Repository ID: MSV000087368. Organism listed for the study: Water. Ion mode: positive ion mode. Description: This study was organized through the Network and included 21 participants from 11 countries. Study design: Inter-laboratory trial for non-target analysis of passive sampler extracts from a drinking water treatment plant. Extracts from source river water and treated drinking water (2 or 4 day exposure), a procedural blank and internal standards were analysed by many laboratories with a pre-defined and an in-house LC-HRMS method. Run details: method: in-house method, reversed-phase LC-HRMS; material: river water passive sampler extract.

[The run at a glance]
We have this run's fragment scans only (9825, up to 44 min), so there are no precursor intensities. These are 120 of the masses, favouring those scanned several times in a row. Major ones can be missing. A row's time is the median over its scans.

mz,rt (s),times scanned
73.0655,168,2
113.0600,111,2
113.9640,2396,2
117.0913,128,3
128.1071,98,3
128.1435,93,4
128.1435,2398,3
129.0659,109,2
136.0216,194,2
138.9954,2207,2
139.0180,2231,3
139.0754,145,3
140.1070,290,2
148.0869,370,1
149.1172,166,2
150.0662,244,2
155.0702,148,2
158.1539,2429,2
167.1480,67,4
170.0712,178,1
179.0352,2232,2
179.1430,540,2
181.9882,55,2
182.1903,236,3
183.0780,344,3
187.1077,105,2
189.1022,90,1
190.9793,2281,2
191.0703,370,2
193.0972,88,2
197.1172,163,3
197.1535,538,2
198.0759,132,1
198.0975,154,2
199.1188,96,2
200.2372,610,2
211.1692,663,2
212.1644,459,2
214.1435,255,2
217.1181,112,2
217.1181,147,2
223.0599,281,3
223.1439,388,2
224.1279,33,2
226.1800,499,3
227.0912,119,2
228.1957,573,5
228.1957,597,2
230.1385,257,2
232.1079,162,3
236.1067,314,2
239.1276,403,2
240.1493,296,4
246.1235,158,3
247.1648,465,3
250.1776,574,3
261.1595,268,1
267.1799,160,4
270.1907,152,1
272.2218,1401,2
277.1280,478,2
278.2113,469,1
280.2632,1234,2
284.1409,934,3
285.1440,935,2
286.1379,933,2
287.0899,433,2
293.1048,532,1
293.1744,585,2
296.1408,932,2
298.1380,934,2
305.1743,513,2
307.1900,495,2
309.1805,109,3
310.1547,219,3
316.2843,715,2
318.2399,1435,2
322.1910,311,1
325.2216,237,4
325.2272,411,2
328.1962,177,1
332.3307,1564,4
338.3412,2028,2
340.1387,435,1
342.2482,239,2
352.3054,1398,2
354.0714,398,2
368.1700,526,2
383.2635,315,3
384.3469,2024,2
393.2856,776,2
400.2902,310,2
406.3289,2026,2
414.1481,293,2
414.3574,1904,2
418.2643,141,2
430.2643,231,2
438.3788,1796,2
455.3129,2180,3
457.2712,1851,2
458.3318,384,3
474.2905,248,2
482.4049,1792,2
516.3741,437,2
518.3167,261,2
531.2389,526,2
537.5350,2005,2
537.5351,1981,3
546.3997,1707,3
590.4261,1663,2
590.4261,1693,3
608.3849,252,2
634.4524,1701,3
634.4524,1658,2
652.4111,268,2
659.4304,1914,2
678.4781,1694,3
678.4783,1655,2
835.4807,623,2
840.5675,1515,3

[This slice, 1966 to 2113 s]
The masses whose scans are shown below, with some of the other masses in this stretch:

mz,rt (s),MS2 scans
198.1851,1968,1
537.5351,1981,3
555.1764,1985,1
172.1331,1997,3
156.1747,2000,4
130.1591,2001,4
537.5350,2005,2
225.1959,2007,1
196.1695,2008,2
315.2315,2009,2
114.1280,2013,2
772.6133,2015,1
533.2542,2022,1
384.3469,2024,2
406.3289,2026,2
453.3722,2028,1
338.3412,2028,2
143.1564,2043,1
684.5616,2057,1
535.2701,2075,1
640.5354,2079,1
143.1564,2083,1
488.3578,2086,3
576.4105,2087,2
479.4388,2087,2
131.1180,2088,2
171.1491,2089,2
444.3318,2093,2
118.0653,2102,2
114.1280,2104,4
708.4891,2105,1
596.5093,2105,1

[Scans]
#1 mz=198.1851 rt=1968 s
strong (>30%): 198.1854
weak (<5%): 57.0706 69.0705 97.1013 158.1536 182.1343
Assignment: C12H24NO+; most likely C12H23NO as [M+H]+. No structure assigned. Confidence 0.90.
Annotated peaks: 198.1854 C12H24NO+ (precursor) | 158.1536 C9H20NO+ | 97.1013 C7H13+ | 69.0705 C5H9+ | 57.0706 C4H9+

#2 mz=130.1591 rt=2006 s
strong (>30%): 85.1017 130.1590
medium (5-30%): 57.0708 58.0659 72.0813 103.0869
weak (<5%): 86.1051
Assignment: The ion is C8H20N+. Confidence 0.97. Class: Organonitrogen compounds.
Annotated peaks: 130.1590 C8H20N+ (precursor) | 85.1017 C6H13+ | 72.0813 C4H10N+ | 58.0659 C3H8N+ | 57.0708 C4H9+

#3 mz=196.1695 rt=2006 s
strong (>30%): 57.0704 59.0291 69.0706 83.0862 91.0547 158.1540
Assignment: The ion is C12H22NO+. Confidence 0.99.
Annotated peaks: 158.1540 C9H20NO+ | 91.0547 C7H7+ | 83.0862 C6H11+ | 69.0706 C5H9+ | 57.0704 C4H9+

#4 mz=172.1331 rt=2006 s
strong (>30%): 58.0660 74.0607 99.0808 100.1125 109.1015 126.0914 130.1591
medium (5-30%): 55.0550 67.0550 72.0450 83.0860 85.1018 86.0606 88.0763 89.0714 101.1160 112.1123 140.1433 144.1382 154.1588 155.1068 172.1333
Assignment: The ion is C9H18NO2+. Confidence 1.00.
Annotated peaks: 172.1333 C9H18NO2+ (precursor) | 155.1068 C9H15O2+ | 109.1015 C8H13+ | 99.0808 C6H11O+ | 85.1018 C6H13+ | 83.0860 C6H11+ | 67.0550 C5H7+ | 55.0550 C4H7+

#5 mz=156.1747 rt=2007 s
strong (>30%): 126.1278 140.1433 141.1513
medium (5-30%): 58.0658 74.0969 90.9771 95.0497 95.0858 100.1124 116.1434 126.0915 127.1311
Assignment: The ion is C10H22N+. Confidence 0.99.
Annotated peaks: 140.1433 C9H18N+ | 126.1278 C8H16N+ | 116.1434 C7H18N+ | 100.1124 C6H14N+ | 74.0969 C4H12N+ | 58.0658 C3H8N+

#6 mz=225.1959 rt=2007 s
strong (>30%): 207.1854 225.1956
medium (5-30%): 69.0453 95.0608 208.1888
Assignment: C13H25N2O+; most likely C13H24N2O as [M+H]+. No structure assigned. Confidence 0.95.
Candidates for C13H24N2O [M+H]+, with the chance of each: 1-(1H-imidazol-2-yl)decan-1-ol, CCCCCCCCCC(O)c1ncc[nH]1 (0.36) | 1-(1H-imidazol-2-yl)decan-2-ol, CCCCCCCCC(O)Cc1ncc[nH]1 (0.12) | CCCCCCCCCC(O)c1cnc[nH]1 (in silico) (0.04) | something else (0.48)
Annotated peaks: 225.1956 C13H25N2O+ (precursor) | 207.1854 C13H23N2+ | 95.0608 C5H7N2+ | 69.0453 C3H5N2+

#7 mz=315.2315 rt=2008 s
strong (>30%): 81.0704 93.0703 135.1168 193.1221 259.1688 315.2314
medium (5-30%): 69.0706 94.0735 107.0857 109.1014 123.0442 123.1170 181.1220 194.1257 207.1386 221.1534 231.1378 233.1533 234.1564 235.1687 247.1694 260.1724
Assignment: C21H31O2+; most likely C21H30O2 as [M+H]+. No structure assigned. Confidence 0.95.
Candidates for C21H30O2 [M+H]+, with the chance of each: delta9-Tetrahydrocannabinol, CCCCCc1cc(O)c2c(c1)OC(C)(C)C1CCC(C)=CC21 (0.21) | Cannabidiol, C=C(C)C1CCC(C)=CC1c1c(O)cc(CCCCC)cc1O (0.19) | Isotetrahydrocannabinol, C=C(C)C1CCC2(C)CC1c1c(O)cc(CCCCC)cc1O2 (0.04) | C=C(C)C1CCC=C(C)C1c1c(O)cc(CCCCC)cc1O (0.04) | CC=CC1CCC(C)=CC1c1c(O)cc(CCCCC)cc1O (0.04) | something else (0.48)
Annotated peaks: 315.2314 C21H31O2+ (precursor) | 259.1688 C17H23O2+ | 247.1694 C16H23O2+ | 235.1687 C15H23O2+ | 233.1533 C15H21O2+ | 231.1378 C15H19O2+ | 221.1534 C14H21O2+ | 207.1386 C13H19O2+ | 193.1221 C12H17O2+ | 181.1220 C11H17O2+ | 135.1168 C10H15+ | 123.1170 C9H15+ | 123.0442 C7H7O2+ | 109.1014 C8H13+ | 107.0857 C8H11+ | 93.0703 C7H9+ | 81.0704 C6H9+ | 69.0706 C5H9+

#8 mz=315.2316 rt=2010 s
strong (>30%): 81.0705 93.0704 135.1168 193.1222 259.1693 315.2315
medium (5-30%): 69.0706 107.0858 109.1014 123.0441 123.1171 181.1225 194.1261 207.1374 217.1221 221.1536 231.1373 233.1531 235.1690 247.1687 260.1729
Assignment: C21H31O2+; most likely C21H30O2 as [M+H]+. No structure assigned. Confidence 0.95.
Candidates for C21H30O2 [M+H]+, with the chance of each: delta9-Tetrahydrocannabinol, CCCCCc1cc(O)c2c(c1)OC(C)(C)C1CCC(C)=CC21 (0.21) | Cannabidiol, C=C(C)C1CCC(C)=CC1c1c(O)cc(CCCCC)cc1O (0.19) | Isotetrahydrocannabinol, C=C(C)C1CCC2(C)CC1c1c(O)cc(CCCCC)cc1O2 (0.04) | C=C(C)C1CCC=C(C)C1c1c(O)cc(CCCCC)cc1O (0.04) | CC=CC1CCC(C)=CC1c1c(O)cc(CCCCC)cc1O (0.04) | something else (0.48)
Annotated peaks: 315.2315 C21H31O2+ (precursor) | 259.1693 C17H23O2+ | 247.1687 C16H23O2+ | 235.1690 C15H23O2+ | 233.1531 C15H21O2+ | 231.1373 C15H19O2+ | 221.1536 C14H21O2+ | 217.1221 C14H17O2+ | 207.1374 C13H19O2+ | 193.1222 C12H17O2+ | 181.1225 C11H17O2+ | 135.1168 C10H15+ | 123.1171 C9H15+ | 123.0441 C7H7O2+ | 109.1014 C8H13+ | 107.0858 C8H11+ | 93.0704 C7H9+ | 81.0705 C6H9+ | 69.0706 C5H9+

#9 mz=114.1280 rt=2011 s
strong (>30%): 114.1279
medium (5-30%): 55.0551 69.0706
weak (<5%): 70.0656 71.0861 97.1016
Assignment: C7H16N+; most likely C7H15N as [M+H]+. No structure assigned. Confidence 0.99.
Candidates for C7H15N [M+H]+, with the chance of each: Azocane, C1CCCNCCC1 (0.10) | 2,6-Dimethylpiperidine, CC1CCCC(C)N1 (0.04) | hept-6-en-1-amine, C=CCCCCCN (0.03) | N-ethenyl-3-methylbutan-1-amine, C=CNCCC(C)C (0.03) | something else (0.80)
Annotated peaks: 114.1279 C7H16N+ (precursor) | 97.1016 C7H13+ | 71.0861 C5H11+ | 70.0656 C4H8N+ | 69.0706 C5H9+ | 55.0551 C4H7+

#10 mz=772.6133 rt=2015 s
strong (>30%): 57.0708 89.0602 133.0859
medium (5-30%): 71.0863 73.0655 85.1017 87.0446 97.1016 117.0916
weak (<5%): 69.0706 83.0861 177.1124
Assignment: Tentatively CCCCCCCCCCCCCCCCCCOCCOCCOCCOCCOCCOCCOCCOCCOCCOCCOCCO or a related isomer (C40H82O12, [M+NH4]+). Confidence 0.59. Class: Organooxygen compounds.
Annotated peaks: 177.1124 C8H17O4+ | 133.0859 C6H13O3+ | 117.0916 C6H13O2+ | 97.1016 C7H13+ | 89.0602 C4H9O2+ | 87.0446 C4H7O2+ | 85.1017 C6H13+ | 83.0861 C6H11+ | 73.0655 C4H9O+ | 71.0863 C5H11+ | 69.0706 C5H9+ | 57.0708 C4H9+

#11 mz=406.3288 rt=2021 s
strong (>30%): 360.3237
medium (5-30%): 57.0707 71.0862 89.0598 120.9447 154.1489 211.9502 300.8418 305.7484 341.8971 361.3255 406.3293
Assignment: The ion is C23H45NNaO3+. Another ion of the same compound would help confirm this. Confidence 0.95.
Annotated peaks: 406.3293 C23H45NNaO3+ (precursor) | 360.3237 C22H43NNaO+ | 71.0862 C5H11+ | 57.0707 C4H9+

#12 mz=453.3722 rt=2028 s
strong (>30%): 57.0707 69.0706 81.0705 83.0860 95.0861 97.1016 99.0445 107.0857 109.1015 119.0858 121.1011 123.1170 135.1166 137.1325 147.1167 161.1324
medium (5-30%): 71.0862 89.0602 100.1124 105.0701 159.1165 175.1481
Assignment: The ion is C31H49O2+. Confidence 1.00. Class: Prenol lipids.
Annotated peaks: 175.1481 C13H19+ | 161.1324 C12H17+ | 159.1165 C12H15+ | 147.1167 C11H15+ | 137.1325 C10H17+ | 135.1166 C10H15+ | 123.1170 C9H15+ | 121.1011 C9H13+ | 119.0858 C9H11+ | 109.1015 C8H13+ | 107.0857 C8H11+ | 105.0701 C8H9+ | 99.0445 C5H7O2+ | 97.1016 C7H13+ | 95.0861 C7H11+ | 83.0860 C6H11+ | 81.0705 C6H9+ | 71.0862 C5H11+ | 69.0706 C5H9+ | 57.0707 C4H9+

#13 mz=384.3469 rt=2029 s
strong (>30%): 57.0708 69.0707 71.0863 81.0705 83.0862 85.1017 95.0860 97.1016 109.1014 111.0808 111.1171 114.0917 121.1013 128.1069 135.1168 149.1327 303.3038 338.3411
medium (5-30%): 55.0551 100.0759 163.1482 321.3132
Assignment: C23H46NO3+; most likely C23H45NO3 as [M+H]+. No structure assigned. Confidence 0.94.
Annotated peaks: 338.3411 C22H44NO+ | 303.3038 C22H39+ | 163.1482 C12H19+ | 149.1327 C11H17+ | 135.1168 C10H15+ | 128.1069 C7H14NO+ | 121.1013 C9H13+ | 114.0917 C6H12NO+ | 111.1171 C8H15+ | 111.0808 C7H11O+ | 109.1014 C8H13+ | 100.0759 C5H10NO+ | 97.1016 C7H13+ | 95.0860 C7H11+ | 85.1017 C6H13+ | 83.0862 C6H11+ | 81.0705 C6H9+ | 71.0863 C5H11+ | 69.0707 C5H9+ | 57.0708 C4H9+ | 55.0551 C4H7+

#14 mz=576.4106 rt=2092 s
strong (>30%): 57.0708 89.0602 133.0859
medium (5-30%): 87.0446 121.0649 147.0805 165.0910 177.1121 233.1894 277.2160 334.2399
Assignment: Tentatively Anapoe-X-114, CC(C)(C)CC(C)(C)c1ccc(OCCOCCOCCOCCOCCOCCOCCOCCO)cc1 (C30H54O9, [M+NH4]+). Confidence 0.52.
Candidates for C30H54O9 [M+NH4]+, with the chance of each: Anapoe-X-114, CC(C)(C)CC(C)(C)c1ccc(OCCOCCOCCOCCOCCOCCOCCOCCO)cc1 (0.52) | CCCCCCCCc1ccc(OCCOCCOCCOCCOCCOCCOCCOCCO)cc1 (0.11) | something else (0.37)
Annotated peaks: 277.2160 C18H29O2+ | 233.1894 C16H25O+ | 177.1121 C8H17O4+ | 165.0910 C10H13O2+ | 147.0805 C10H11O+ | 133.0859 C6H13O3+ | 121.0649 C8H9O+ | 89.0602 C4H9O2+ | 87.0446 C4H7O2+ | 57.0708 C4H9+

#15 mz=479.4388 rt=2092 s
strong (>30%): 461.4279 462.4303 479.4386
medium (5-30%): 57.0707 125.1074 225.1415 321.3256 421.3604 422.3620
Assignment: Losses from the precursor: H2O to 461.4279. Low-mass fragments fit 125.1074 C7H13N2+.

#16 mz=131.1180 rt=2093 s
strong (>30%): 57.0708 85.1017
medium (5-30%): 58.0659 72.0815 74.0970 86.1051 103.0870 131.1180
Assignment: C6H15N2O+; most likely C6H14N2O as [M+H]+. No structure assigned. Confidence 0.93.
Candidates for C6H14N2O [M+H]+, with the chance of each: N-butyl-N-ethylnitrous amide, CCCCN(CC)N=O (0.31) | something else (0.69)
Annotated peaks: 131.1180 C6H15N2O+ (precursor) | 103.0870 C4H11N2O+ | 74.0970 C4H12N+ | 72.0815 C4H10N+ | 58.0659 C3H8N+ | 57.0708 C4H9+

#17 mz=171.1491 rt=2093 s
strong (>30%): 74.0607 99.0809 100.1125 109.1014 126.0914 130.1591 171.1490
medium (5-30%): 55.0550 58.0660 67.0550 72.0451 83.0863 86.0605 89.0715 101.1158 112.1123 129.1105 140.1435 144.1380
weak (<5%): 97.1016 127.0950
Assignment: C9H19N2O+; most likely C9H18N2O as [M+H]+. No structure assigned. Confidence 0.87.
Annotated peaks: 171.1490 C9H19N2O+ (precursor) | 144.1380 C8H18NO+ | 126.0914 C7H12NO+ | 112.1123 C7H14N+ | 109.1014 C8H13+ | 100.1125 C6H14N+ | 99.0809 C6H11O+ | 97.1016 C7H13+ | 89.0715 C3H9N2O+ | 86.0605 C4H8NO+ | 83.0863 C6H11+ | 74.0607 C3H8NO+ | 72.0451 C3H6NO+ | 67.0550 C5H7+ | 58.0660 C3H8N+ | 55.0550 C4H7+

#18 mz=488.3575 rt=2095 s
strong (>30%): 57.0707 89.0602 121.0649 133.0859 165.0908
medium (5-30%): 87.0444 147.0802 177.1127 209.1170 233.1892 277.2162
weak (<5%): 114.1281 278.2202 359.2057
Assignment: Likely CC(C)(C)CC(C)(C)c1ccc(OCCOCCOCCOCCOCCOCCO)cc1 (C26H46O7, [M+NH4]+). Confidence 0.76. Class: Benzene and substituted derivatives.
Candidates for C26H46O7 [M+NH4]+, with the chance of each: CC(C)(C)CC(C)(C)c1ccc(OCCOCCOCCOCCOCCOCCO)cc1 (0.76) | something else (0.24)
Annotated peaks: 359.2057 C18H31O7+ from *c1ccc(OCCOCCOCCOCCOCCOCCO)cc1 | 233.1892 C16H25O+ from *CCOc1ccc(C(C)(C)CC(C)(C)C)cc1 | 209.1170 C12H17O3+ | 165.0908 C10H13O2+ | 147.0802 C10H11O+ | 121.0649 C8H9O+ | 87.0444 C4H7O2+ | 57.0707 C4H9+ from *C(C)(C)C

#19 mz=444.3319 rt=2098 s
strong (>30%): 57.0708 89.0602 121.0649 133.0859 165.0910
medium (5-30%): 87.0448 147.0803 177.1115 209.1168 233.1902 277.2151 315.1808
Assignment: Likely CC(C)(C)CC(C)(C)c1ccc(OCCOCCOCCOCCOCCO)cc1 (C24H42O6, [M+NH4]+). Confidence 0.75. Class: Benzene and substituted derivatives.
Candidates for C24H42O6 [M+NH4]+, with the chance of each: CC(C)(C)CC(C)(C)c1ccc(OCCOCCOCCOCCOCCO)cc1 (0.75) | something else (0.25)
Annotated peaks: 315.1808 C16H27O6+ from *c1ccc(OCCOCCOCCOCCOCCO)cc1 | 233.1902 C16H25O+ from *CCOc1ccc(C(C)(C)CC(C)(C)C)cc1 | 209.1168 C12H17O3+ | 165.0910 C10H13O2+ | 147.0803 C10H11O+ | 121.0649 C8H9O+ | 87.0448 C4H7O2+ | 57.0708 C4H9+ from *C(C)(C)C

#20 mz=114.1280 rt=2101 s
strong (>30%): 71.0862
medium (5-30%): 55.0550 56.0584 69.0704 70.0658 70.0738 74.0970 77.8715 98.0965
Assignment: Tentative composition C7H16N+. Confidence 0.67.
Annotated peaks: 98.0965 C6H12N+ | 74.0970 C4H12N+ | 71.0862 C5H11+ | 70.0658 C4H8N+ | 69.0704 C5H9+ | 55.0550 C4H7+

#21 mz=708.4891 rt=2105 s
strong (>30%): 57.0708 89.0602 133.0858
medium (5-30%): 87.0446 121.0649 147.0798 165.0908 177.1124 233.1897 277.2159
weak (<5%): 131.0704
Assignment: Likely Octoxynol-11, CC(C)(C)CC(C)(C)c1ccc(OCCOCCOCCOCCOCCOCCOCCOCCOCCOCCOCCO)cc1 (C36H66O12, [M+NH4]+). Confidence 0.76. Class: Benzene and substituted derivatives.
Candidates for C36H66O12 [M+NH4]+, with the chance of each: Octoxynol-11, CC(C)(C)CC(C)(C)c1ccc(OCCOCCOCCOCCOCCOCCOCCOCCOCCOCCOCCO)cc1 (0.76) | CCCCCCCCc1ccc(OCCOCCOCCOCCOCCOCCOCCOCCOCCOCCOCCO)cc1 (0.03) | something else (0.21)
Annotated peaks: 277.2159 C18H29O2+ from *CCOCCOc1ccc(C(C)(C)CC(C)(C)C)cc1 | 233.1897 C16H25O+ from *CCOc1ccc(C(C)(C)CC(C)(C)C)cc1 | 177.1124 C8H17O4+ from *CCOCCOCCOCCO | 165.0908 C10H13O2+ | 147.0798 C10H11O+ | 133.0858 C6H13O3+ from *CCOCCOCCO | 131.0704 C6H11O3+ | 121.0649 C8H9O+ | 89.0602 C4H9O2+ from *CCOCCO | 87.0446 C4H7O2+ | 57.0708 C4H9+ from *C(C)(C)C

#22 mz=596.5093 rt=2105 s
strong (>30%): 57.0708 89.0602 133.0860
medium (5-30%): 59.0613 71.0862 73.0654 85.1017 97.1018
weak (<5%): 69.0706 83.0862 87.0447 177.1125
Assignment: C32H70NO8+; most likely C32H66O8 as [M+NH4]+. No structure assigned. Confidence 0.97. Class: Organooxygen compounds.
Candidates for C32H66O8 [M+NH4]+, with the chance of each: CCCCCCCCCCCCCCCCCCOCCOCCOCCOCCOCCOCCOCCO (0.51) | something else (0.49)
Annotated peaks: 97.1018 C7H13+ | 87.0447 C4H7O2+ | 85.1017 C6H13+ | 83.0862 C6H11+ | 73.0654 C4H9O+ | 71.0862 C5H11+ | 69.0706 C5H9+ | 57.0708 C4H9+

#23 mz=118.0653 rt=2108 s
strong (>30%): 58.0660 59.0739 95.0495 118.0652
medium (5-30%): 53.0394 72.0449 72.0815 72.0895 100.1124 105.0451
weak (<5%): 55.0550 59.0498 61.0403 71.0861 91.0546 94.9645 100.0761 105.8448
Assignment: Tentative composition C8H8N+. This spectrum alone may not be enough to confirm it.

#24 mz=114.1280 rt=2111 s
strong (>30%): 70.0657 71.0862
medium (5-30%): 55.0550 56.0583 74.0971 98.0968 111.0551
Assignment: Tentative composition C7H16N+. Confidence 0.67.
Annotated peaks: 98.0968 C6H12N+ | 74.0971 C4H12N+ | 71.0862 C5H11+ | 70.0657 C4H8N+ | 55.0550 C4H7+

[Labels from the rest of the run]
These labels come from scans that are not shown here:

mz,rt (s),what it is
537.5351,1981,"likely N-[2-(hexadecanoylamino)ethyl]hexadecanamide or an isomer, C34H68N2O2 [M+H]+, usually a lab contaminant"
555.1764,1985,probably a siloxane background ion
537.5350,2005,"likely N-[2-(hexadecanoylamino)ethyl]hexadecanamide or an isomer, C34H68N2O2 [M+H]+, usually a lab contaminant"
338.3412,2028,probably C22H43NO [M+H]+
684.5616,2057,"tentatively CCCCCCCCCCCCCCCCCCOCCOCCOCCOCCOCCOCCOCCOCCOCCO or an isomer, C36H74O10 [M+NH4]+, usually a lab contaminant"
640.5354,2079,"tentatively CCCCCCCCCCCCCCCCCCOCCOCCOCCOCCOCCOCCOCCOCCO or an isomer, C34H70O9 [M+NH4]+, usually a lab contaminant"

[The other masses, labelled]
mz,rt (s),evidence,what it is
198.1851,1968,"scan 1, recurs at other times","probably C12H23NO [M+H]+ (perhaps background, or a peak's tail)"
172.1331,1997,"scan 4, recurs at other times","C9H18NO2+ (perhaps background, or a peak's tail)"
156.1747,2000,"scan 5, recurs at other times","C10H22N+ (perhaps background, or a peak's tail)"
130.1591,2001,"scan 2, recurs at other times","C8H20N+ (perhaps background, or a peak's tail)"
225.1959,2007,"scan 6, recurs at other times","probably C13H24N2O [M+H]+ (perhaps background, or a peak's tail)"
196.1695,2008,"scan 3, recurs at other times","C12H22NO+ (perhaps background, or a peak's tail)"
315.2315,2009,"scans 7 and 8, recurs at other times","probably C21H30O2 [M+H]+ (perhaps background, or a peak's tail)"
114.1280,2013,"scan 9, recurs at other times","probably C7H15N [M+H]+ (perhaps background, or a peak's tail)"
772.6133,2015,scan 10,"tentatively CCCCCCCCCCCCCCCCCCOCCOCCOCCOCCOCCOCCOCCOCCOCCOCCOCCO or an isomer, C40H82O12 [M+NH4]+, usually a lab contaminant"
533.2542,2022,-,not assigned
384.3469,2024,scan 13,probably C23H45NO3 [M+H]+
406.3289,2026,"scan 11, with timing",probably [M+Na]+ of the molecule that gives 384.3469 (C23H45NO3)
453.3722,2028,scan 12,C31H49O2+
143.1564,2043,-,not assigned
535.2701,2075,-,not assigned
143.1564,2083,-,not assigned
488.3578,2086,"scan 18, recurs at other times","likely CC(C)(C)CC(C)(C)c1ccc(OCCOCCOCCOCCOCCOCCO)cc1, C26H46O7 [M+NH4]+, usually a lab contaminant (perhaps background, or a peak's tail)"
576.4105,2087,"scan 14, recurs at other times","tentatively Anapoe-X-114, C30H54O9 [M+NH4]+, usually a lab contaminant (perhaps background, or a peak's tail)"
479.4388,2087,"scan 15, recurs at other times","not assigned (perhaps background, or a peak's tail)"
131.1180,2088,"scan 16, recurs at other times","probably C6H14N2O [M+H]+ (perhaps background, or a peak's tail)"
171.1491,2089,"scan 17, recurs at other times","probably C9H18N2O [M+H]+ (perhaps background, or a peak's tail)"
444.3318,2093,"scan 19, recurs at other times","likely CC(C)(C)CC(C)(C)c1ccc(OCCOCCOCCOCCOCCO)cc1, C24H42O6 [M+NH4]+, usually a lab contaminant (perhaps background, or a peak's tail)"
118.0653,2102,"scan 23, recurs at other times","tentatively C8H8N+ (perhaps background, or a peak's tail)"
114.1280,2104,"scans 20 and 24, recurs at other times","tentatively C7H16N+ (perhaps background, or a peak's tail)"
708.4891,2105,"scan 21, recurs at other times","likely Octoxynol-11, C36H66O12 [M+NH4]+, usually a lab contaminant (perhaps background, or a peak's tail)"
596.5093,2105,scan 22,probably C32H66O8 [M+NH4]+

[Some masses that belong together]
- At 2024 s, 2 masses probably come from one molecule, C23H45NO3: 384.3469 [M+H]+ and 406.3289 [M+Na]+.